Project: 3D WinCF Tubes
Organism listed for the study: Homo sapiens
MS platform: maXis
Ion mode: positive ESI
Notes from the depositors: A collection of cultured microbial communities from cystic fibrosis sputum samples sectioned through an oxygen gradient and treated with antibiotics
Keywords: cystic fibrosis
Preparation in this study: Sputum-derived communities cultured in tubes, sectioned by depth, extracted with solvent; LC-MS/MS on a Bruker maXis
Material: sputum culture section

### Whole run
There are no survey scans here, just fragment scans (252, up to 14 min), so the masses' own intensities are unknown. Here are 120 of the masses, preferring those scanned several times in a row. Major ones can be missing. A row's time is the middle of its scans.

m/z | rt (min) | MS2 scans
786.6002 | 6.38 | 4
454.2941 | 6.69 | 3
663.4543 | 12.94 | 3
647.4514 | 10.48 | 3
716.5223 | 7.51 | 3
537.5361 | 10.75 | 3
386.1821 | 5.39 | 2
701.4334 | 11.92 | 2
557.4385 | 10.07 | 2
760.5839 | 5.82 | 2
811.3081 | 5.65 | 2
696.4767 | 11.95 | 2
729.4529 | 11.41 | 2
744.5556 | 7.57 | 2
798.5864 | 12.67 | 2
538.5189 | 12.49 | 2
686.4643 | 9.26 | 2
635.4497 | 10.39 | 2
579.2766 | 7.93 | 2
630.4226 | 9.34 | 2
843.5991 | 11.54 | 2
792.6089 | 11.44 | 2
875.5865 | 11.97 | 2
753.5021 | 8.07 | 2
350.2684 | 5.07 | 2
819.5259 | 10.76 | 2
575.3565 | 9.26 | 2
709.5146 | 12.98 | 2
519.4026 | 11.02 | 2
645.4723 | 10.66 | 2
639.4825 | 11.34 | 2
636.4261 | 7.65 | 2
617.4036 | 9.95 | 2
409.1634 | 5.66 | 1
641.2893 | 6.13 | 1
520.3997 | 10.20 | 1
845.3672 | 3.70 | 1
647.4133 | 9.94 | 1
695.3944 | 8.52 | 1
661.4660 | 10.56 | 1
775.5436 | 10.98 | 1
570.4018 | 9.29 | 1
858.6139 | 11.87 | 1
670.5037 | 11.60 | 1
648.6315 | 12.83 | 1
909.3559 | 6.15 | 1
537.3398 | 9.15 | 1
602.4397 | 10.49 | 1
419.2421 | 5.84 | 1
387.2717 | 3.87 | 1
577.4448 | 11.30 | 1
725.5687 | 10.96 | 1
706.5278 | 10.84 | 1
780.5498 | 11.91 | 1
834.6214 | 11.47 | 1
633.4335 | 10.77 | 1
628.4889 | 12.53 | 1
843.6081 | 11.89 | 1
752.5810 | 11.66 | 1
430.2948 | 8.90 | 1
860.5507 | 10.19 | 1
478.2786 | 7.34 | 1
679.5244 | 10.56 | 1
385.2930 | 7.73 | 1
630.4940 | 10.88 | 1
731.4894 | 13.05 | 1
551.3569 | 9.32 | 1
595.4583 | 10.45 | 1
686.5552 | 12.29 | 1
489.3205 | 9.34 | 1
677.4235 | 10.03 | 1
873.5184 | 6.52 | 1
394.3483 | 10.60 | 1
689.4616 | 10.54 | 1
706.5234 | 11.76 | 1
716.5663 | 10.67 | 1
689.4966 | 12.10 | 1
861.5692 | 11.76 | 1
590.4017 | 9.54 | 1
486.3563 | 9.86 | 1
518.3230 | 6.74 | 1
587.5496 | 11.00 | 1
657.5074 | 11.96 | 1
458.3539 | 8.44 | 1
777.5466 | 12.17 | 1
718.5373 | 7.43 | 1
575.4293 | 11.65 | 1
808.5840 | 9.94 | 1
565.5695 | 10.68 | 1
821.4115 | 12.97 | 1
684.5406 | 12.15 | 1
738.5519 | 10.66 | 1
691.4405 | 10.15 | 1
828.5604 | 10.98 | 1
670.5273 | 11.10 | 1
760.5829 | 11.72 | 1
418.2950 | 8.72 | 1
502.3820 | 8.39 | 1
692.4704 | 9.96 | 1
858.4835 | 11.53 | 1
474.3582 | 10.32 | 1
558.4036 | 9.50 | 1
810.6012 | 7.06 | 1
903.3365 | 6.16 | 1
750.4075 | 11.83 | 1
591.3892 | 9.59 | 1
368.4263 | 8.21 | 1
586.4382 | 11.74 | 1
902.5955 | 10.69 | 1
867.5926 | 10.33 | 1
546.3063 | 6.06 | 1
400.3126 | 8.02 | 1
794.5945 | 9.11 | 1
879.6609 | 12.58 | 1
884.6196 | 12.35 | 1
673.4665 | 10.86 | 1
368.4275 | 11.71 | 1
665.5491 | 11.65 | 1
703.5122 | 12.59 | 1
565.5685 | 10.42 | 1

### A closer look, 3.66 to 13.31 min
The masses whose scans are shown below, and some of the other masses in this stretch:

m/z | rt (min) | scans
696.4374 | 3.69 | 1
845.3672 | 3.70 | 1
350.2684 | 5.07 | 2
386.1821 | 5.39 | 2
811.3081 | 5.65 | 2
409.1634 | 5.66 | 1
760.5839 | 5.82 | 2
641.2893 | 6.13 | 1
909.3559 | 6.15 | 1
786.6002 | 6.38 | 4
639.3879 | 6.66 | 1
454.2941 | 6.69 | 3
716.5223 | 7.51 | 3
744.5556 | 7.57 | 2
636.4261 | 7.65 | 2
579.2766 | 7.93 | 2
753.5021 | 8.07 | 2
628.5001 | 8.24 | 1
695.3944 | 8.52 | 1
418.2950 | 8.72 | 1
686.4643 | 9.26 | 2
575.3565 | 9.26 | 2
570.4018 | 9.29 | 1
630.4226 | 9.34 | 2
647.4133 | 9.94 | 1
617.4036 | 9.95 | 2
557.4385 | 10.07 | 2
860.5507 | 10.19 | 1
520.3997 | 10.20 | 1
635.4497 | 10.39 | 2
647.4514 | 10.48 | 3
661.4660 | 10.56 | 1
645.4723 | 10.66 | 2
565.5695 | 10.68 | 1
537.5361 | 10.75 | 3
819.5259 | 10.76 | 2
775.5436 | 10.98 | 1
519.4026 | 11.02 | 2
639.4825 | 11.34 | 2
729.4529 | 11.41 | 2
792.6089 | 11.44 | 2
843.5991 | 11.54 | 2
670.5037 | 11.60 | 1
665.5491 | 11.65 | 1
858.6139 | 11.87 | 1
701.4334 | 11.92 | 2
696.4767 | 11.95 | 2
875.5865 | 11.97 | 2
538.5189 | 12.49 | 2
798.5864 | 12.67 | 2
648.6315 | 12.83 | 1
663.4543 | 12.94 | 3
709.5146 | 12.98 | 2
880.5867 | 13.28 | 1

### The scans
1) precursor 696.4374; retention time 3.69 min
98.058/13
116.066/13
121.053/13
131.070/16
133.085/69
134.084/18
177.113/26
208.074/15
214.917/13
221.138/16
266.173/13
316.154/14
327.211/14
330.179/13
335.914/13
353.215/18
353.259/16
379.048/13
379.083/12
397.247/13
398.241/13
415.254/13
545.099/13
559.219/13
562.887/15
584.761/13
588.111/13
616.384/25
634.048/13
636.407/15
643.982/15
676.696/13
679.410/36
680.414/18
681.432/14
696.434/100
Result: Tentative composition C30H66NO16+.
Peak formulas, by exact mass: 696.434 = precursor; 679.410 = C30H63O16+ loss of NH3; 616.384 = C28H58NO13+; 415.254 = C18H39O10+; 353.215 = C16H33O8+; 327.211 = C25H27+; 316.154 = C18H22NO4+; 266.173 = C15H24NO3+; 221.138 = C10H21O5+; 208.074 = C14H10NO+; 177.113 = C8H17O4+; 133.085 = C6H13O3+; 131.070 = C6H11O3+

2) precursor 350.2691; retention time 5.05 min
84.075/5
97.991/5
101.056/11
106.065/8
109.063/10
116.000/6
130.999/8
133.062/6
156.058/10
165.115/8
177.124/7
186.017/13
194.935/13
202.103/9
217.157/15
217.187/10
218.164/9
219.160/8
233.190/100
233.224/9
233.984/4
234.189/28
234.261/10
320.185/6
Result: Tentative composition C21H36NO3+.
Peak formulas, by exact mass: 233.224 = C17H29+; 233.190 = C16H25O+; 217.157 = C15H21O+; 106.065 = C7H8N+

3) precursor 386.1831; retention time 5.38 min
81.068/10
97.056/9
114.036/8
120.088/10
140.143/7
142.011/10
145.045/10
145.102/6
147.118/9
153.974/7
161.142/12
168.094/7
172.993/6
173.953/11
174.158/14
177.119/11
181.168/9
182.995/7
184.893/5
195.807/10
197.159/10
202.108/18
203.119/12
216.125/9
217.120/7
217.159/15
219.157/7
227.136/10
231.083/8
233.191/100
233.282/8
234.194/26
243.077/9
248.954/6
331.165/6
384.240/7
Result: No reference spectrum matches. No confident formula. By mass alone: 174.158 C8H20N3O+, 140.143 C9H18N+.

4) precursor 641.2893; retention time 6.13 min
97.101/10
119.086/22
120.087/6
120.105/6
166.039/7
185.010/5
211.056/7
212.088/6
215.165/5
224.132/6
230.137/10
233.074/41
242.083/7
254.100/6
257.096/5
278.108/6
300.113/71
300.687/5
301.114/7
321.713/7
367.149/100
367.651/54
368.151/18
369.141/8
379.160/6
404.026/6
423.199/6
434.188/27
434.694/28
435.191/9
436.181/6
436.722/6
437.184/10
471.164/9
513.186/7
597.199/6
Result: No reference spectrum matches. No confident formula. By mass alone: 119.086 C9H11+, 97.101 C7H13+.

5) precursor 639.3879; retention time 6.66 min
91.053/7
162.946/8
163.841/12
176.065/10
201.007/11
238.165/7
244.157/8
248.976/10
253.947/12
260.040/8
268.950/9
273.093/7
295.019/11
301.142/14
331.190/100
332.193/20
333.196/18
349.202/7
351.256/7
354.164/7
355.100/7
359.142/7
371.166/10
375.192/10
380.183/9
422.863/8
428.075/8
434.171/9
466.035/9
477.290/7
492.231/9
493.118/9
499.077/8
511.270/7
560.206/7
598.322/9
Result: Tentative composition C36H56NaO8+.
Peak formulas, by exact mass: 375.192 = C23H28NaO3+; 349.202 = C20H29O5+; 331.190 = C20H27O4+; 273.093 = C10H18NaO7+; 91.053 = C7H7+

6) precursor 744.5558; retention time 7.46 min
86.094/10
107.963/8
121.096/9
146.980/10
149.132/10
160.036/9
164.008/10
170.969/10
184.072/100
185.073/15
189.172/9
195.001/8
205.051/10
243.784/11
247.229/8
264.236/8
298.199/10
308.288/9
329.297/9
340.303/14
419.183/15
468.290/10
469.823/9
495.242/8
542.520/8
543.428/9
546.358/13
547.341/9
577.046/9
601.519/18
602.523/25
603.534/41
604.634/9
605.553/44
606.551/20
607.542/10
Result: Tentative composition C41H79NO8P+. Likely class: Glycerophospholipids.
Peak formulas, by exact mass: 607.542 = C35H76O5P+; 605.553 = C39H73O4+; 603.534 = C39H71O4+; 602.523 = C35H73NO4P+; 601.519 = C39H69O4+; 547.341 = C28H52O8P+; 546.358 = C28H53NO7P+; 419.183 = C19H32O8P+; 298.199 = C16H28NO4+; 184.072 = C5H15NO4P+; 170.969 = C2H4O7P+; 160.036 = C2H11NO5P+; 149.132 = C11H17+

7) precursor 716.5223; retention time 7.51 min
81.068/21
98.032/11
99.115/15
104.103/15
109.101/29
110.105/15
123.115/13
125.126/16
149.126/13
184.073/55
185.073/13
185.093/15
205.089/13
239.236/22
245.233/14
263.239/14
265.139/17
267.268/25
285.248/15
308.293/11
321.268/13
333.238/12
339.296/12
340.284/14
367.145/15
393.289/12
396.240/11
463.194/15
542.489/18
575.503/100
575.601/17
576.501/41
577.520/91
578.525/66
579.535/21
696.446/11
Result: Tentative composition C39H75NO8P+. Likely class: Glycerophospholipids.
Peak formulas, by exact mass: 579.535 = C37H71O4+; 577.520 = C37H69O4+; 575.503 = C37H67O4+; 340.284 = C20H38NO3+; 308.293 = C20H38NO+; 267.268 = C18H35O+; 239.236 = C16H31O+; 185.093 = C6H18O4P+; 184.073 = C5H15NO4P+; 123.115 = C9H15+; 109.101 = C8H13+; 99.115 = C7H15+

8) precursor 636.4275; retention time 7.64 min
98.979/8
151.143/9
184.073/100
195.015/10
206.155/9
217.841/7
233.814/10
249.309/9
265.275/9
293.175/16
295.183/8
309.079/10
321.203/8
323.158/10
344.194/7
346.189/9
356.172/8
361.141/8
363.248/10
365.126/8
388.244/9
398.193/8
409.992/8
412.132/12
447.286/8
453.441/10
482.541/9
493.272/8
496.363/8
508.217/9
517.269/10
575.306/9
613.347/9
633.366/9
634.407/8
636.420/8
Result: Tentative composition C32H63NO9P+. This scan alone may not settle the call.
Peak formulas, by exact mass: 636.420 = precursor; 496.363 = C28H50NO6+; 447.286 = C23H44O6P+; 398.193 = C16H33NO8P+; 388.244 = C16H39NO7P+; 323.158 = C14H28O6P+; 321.203 = C19H29O4+; 293.175 = C17H25O4+; 206.155 = C13H20NO+; 184.073 = C5H15NO4P+

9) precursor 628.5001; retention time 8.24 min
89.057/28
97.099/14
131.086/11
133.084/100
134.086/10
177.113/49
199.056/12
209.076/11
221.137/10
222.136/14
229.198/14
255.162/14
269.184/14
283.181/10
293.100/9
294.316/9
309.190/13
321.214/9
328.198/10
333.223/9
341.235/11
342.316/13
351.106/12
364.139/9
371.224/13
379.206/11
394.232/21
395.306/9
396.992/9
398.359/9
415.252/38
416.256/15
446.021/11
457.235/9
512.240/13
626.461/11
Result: Tentative composition C32H70NO10+. Some main peaks are unassigned, so the spectrum may be mixed.

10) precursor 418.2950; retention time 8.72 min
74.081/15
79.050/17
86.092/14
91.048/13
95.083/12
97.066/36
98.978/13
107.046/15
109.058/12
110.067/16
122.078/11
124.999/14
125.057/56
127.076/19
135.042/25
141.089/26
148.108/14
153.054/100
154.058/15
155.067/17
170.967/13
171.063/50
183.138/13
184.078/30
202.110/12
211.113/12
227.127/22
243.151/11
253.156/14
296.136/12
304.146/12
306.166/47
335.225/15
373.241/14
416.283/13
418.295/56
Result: Tentative composition C25H40NO4+.

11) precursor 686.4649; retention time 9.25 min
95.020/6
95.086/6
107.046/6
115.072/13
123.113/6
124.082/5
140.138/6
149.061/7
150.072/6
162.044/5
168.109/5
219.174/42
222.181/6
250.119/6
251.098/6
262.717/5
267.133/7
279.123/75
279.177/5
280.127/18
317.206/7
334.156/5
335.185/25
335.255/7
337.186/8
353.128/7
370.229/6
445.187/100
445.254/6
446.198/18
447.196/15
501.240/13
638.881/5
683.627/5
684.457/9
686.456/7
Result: Ion C40H64NO8+, likely [M+NH4]+ of C40H60O8; structure open. Likely class: Benzene and substituted derivatives. This scan alone may not settle the call.
Peak formulas, by exact mass: 686.456 = precursor; 445.254 = C26H37O6+; 445.187 = C24H29O8+; 335.255 = C21H35O3+; 335.185 = C19H27O5+; 334.156 = C25H20N+; 279.123 = C15H19O5+; 219.174 = C15H23O+; 95.086 = C7H11+

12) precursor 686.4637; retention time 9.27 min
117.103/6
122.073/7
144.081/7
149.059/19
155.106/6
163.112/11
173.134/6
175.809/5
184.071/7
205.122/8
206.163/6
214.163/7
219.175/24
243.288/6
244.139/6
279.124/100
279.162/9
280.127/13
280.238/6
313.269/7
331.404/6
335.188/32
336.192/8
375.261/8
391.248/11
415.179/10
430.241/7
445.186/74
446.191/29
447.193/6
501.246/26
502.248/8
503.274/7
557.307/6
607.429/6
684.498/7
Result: Tentative composition C40H64NO8+.
Peak formulas, by exact mass: 607.429 = C39H59O5+ loss of CH5NO3; 557.307 = C32H45O8+; 501.246 = C28H37O8+; 445.186 = C24H29O8+; 430.241 = C21H36NO8+; 391.248 = C23H35O5+; 219.175 = C15H23O+; 205.122 = C13H17O2+; 163.112 = C11H15O+; 155.106 = C9H15O2+; 149.059 = C9H9O2+

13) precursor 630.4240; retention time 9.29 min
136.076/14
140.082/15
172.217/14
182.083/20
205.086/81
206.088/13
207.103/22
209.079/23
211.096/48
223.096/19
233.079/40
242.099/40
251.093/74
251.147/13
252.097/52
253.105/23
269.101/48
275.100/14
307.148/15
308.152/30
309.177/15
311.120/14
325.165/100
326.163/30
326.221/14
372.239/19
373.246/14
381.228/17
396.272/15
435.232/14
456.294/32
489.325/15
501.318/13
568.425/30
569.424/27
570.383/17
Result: Tentative composition C33H60NO10+. This scan alone may not settle the call.
Peak formulas, by exact mass: 501.318 = C30H45O6+; 456.294 = C24H42NO7+; 396.272 = C22H38NO5+; 381.228 = C21H33O6+; 372.239 = C19H34NO6+; 325.165 = C17H25O6+; 307.148 = C24H19+; 269.101 = C13H17O6+; 253.105 = C13H17O5+; 251.147 = C11H23O6+; 233.079 = C13H13O4+; 223.096 = C12H15O4+; 211.096 = C11H15O4+; 209.079 = C11H13O4+; 205.086 = C12H13O3+

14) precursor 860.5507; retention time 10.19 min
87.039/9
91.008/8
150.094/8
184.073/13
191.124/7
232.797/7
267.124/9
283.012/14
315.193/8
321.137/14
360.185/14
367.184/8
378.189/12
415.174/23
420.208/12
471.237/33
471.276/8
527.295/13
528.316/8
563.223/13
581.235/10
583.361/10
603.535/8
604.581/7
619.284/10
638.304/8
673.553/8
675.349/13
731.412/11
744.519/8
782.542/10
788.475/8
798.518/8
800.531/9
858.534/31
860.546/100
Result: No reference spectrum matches. No confident formula. Mass differences fit C2H4O2 to 800.531.

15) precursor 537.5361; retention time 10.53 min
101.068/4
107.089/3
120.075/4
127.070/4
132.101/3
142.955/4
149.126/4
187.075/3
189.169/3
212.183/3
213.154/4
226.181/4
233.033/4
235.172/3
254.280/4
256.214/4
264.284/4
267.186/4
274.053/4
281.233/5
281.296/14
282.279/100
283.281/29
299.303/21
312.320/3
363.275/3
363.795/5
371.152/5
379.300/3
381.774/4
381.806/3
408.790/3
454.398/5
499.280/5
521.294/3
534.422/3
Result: Tentative composition C34H69N2O2+.
Peak formulas, by exact mass: 299.303 = C18H39N2O+; 282.279 = C18H36NO+; 281.296 = C18H37N2+
Structure candidates for C34H68N2O2 [M+H]+, most likely first: N-[2-(hexadecanoylamino)ethyl]hexadecanamide, CCCCCCCCCCCCCCCC(=O)NCCNC(=O)CCCCCCCCCCCCCCC (0.20); other (0.80)

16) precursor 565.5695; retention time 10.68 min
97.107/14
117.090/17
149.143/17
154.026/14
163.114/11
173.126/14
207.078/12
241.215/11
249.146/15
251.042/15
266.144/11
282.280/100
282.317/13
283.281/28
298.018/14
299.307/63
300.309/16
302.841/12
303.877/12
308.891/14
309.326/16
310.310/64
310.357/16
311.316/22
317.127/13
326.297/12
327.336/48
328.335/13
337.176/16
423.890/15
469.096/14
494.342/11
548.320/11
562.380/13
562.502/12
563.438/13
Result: Ion formula C36H73N2O2+; adduct and structure open. This scan alone may not settle the call.

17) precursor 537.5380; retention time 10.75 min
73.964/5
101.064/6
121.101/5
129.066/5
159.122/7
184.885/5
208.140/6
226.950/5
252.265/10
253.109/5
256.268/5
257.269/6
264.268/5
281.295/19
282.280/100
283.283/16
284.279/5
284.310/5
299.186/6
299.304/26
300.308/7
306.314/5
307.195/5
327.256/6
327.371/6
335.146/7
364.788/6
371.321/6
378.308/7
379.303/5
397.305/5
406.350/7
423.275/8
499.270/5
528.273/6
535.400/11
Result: Ion C34H69N2O2+, likely [M+H]+ of C34H68N2O2; structure open. This scan alone may not settle the call.
Peak formulas, by exact mass: 327.371 = C21H47N2+; 306.314 = C21H40N+; 299.304 = C18H39N2O+; 282.280 = C18H36NO+; 281.295 = C18H37N2+; 264.268 = C18H34N+; 129.066 = C5H9N2O2+; 121.101 = C9H13+
Structure candidates for C34H68N2O2 [M+H]+, most likely first: N-[2-(hexadecanoylamino)ethyl]hexadecanamide, CCCCCCCCCCCCCCCC(=O)NCCNC(=O)CCCCCCCCCCCCCCC (0.24); 2-hexyl-N-[2-(2-hexyldecanoylamino)ethyl]decanamide, CCCCCCCCC(CCCCCC)C(=O)NCCNC(=O)C(CCCCCC)CCCCCCCC (0.03); other (0.73)

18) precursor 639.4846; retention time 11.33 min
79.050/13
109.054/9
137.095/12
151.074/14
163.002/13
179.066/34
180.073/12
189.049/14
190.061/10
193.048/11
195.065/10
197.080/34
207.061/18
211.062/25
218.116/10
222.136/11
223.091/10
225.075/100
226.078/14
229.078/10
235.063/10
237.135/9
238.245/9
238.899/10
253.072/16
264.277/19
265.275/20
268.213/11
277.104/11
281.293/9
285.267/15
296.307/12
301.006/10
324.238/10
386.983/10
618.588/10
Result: Tentative composition C37H67O8+. Another ion of the same compound would help confirm this.

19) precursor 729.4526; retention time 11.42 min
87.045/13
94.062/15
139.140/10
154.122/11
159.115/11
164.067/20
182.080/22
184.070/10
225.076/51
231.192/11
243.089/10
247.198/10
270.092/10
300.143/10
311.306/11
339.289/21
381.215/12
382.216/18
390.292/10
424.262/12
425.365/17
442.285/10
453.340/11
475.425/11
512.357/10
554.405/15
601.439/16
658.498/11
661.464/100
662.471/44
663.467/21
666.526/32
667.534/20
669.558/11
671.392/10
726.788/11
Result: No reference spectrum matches. No confident formula. By mass alone: 87.045 C4H7O2+.

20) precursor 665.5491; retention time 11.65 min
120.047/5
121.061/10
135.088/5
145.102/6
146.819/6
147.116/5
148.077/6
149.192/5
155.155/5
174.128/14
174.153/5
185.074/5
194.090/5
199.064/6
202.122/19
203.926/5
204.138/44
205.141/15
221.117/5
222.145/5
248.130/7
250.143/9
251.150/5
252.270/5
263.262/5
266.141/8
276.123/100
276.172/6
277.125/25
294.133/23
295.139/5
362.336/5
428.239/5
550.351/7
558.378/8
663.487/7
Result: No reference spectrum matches. No confident formula. By mass alone: 174.128 C12H16N+, 155.155 C9H19N2+, 147.116 C11H15+.

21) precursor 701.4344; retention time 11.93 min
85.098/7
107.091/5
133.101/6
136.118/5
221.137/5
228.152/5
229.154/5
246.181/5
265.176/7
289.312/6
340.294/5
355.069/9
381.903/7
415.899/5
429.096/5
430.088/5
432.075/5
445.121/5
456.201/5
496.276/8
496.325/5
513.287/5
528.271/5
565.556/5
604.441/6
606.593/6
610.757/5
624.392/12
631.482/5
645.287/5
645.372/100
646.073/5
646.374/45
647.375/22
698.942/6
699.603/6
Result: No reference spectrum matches. No confident formula. Mass differences fit C4H8 to 645.372. By mass alone: 133.101 C10H13+.

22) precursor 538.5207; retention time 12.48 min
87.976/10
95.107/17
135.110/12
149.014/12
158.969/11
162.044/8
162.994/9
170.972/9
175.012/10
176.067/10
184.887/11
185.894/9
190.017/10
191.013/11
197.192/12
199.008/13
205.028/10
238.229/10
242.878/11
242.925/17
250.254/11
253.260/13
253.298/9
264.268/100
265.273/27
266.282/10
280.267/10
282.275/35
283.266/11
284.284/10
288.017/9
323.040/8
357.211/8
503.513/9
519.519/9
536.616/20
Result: Probably Cer 34:1;O2, C34H67NO3, as [M+H]+. Some main peaks are unassigned, so the spectrum may be mixed.

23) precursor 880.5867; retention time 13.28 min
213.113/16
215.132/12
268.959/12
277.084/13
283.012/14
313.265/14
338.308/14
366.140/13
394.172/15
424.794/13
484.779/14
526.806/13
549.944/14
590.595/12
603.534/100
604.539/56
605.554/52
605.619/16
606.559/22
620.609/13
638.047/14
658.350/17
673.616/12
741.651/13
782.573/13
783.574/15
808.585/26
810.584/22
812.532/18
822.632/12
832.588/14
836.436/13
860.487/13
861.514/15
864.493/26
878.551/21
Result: Tentative composition C45H87NO13P+.
Peak formulas, by exact mass: 812.532 = C40H79NO13P+ loss of C5H8; 810.584 = C42H85NO11P+ loss of C3H2O2; 673.616 = C44H81O4+; 658.350 = C29H57NO13P+; 620.609 = C44H78N+; 605.619 = C41H81O2+; 603.534 = C39H71O4+; 283.012 = C15H8O4P+

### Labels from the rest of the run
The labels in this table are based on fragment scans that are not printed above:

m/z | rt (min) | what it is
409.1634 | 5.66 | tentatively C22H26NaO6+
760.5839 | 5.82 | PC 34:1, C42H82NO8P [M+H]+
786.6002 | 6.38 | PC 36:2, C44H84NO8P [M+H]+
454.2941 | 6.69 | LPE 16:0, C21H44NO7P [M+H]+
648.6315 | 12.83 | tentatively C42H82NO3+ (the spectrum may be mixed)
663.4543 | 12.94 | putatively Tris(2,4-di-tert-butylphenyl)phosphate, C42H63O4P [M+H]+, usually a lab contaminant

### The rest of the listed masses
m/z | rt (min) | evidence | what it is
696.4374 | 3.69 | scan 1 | tentatively C30H66NO16+
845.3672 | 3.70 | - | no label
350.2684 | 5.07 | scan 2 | tentatively C21H36NO3+
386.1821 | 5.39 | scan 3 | no label
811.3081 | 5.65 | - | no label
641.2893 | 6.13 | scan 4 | no label
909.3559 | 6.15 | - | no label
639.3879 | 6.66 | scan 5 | tentatively C36H56NaO8+
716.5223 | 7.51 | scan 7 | tentatively C39H75NO8P+
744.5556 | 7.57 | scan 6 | tentatively C41H79NO8P+
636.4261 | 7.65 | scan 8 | tentatively C32H63NO9P+
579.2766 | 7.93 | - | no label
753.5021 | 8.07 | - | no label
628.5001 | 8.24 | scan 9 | tentatively C32H70NO10+ (the spectrum may be mixed)
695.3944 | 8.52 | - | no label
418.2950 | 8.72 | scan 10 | tentatively C25H40NO4+
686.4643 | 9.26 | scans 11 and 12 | probably C40H60O8 [M+NH4]+
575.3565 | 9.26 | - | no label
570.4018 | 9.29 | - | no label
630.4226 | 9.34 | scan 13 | tentatively C33H60NO10+
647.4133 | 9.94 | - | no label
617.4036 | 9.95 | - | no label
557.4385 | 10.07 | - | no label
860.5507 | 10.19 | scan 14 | no label
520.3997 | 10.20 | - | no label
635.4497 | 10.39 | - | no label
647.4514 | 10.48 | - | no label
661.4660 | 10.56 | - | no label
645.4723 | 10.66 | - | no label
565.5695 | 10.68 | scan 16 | probably C36H73N2O2+
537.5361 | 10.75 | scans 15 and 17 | probably C34H68N2O2 [M+H]+
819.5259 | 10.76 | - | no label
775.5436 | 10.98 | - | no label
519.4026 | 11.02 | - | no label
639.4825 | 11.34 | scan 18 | tentatively C37H67O8+
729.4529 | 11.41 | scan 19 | no label
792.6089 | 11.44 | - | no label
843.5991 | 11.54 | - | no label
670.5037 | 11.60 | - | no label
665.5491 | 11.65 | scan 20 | no label
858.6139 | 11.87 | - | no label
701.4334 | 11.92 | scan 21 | no label
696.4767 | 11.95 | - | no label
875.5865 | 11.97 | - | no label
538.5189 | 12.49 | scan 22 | likely Cer 34:1;O2, C34H67NO3 [M+H]+ (the spectrum may be mixed)
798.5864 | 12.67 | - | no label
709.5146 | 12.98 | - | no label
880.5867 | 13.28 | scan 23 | tentatively C45H87NO13P+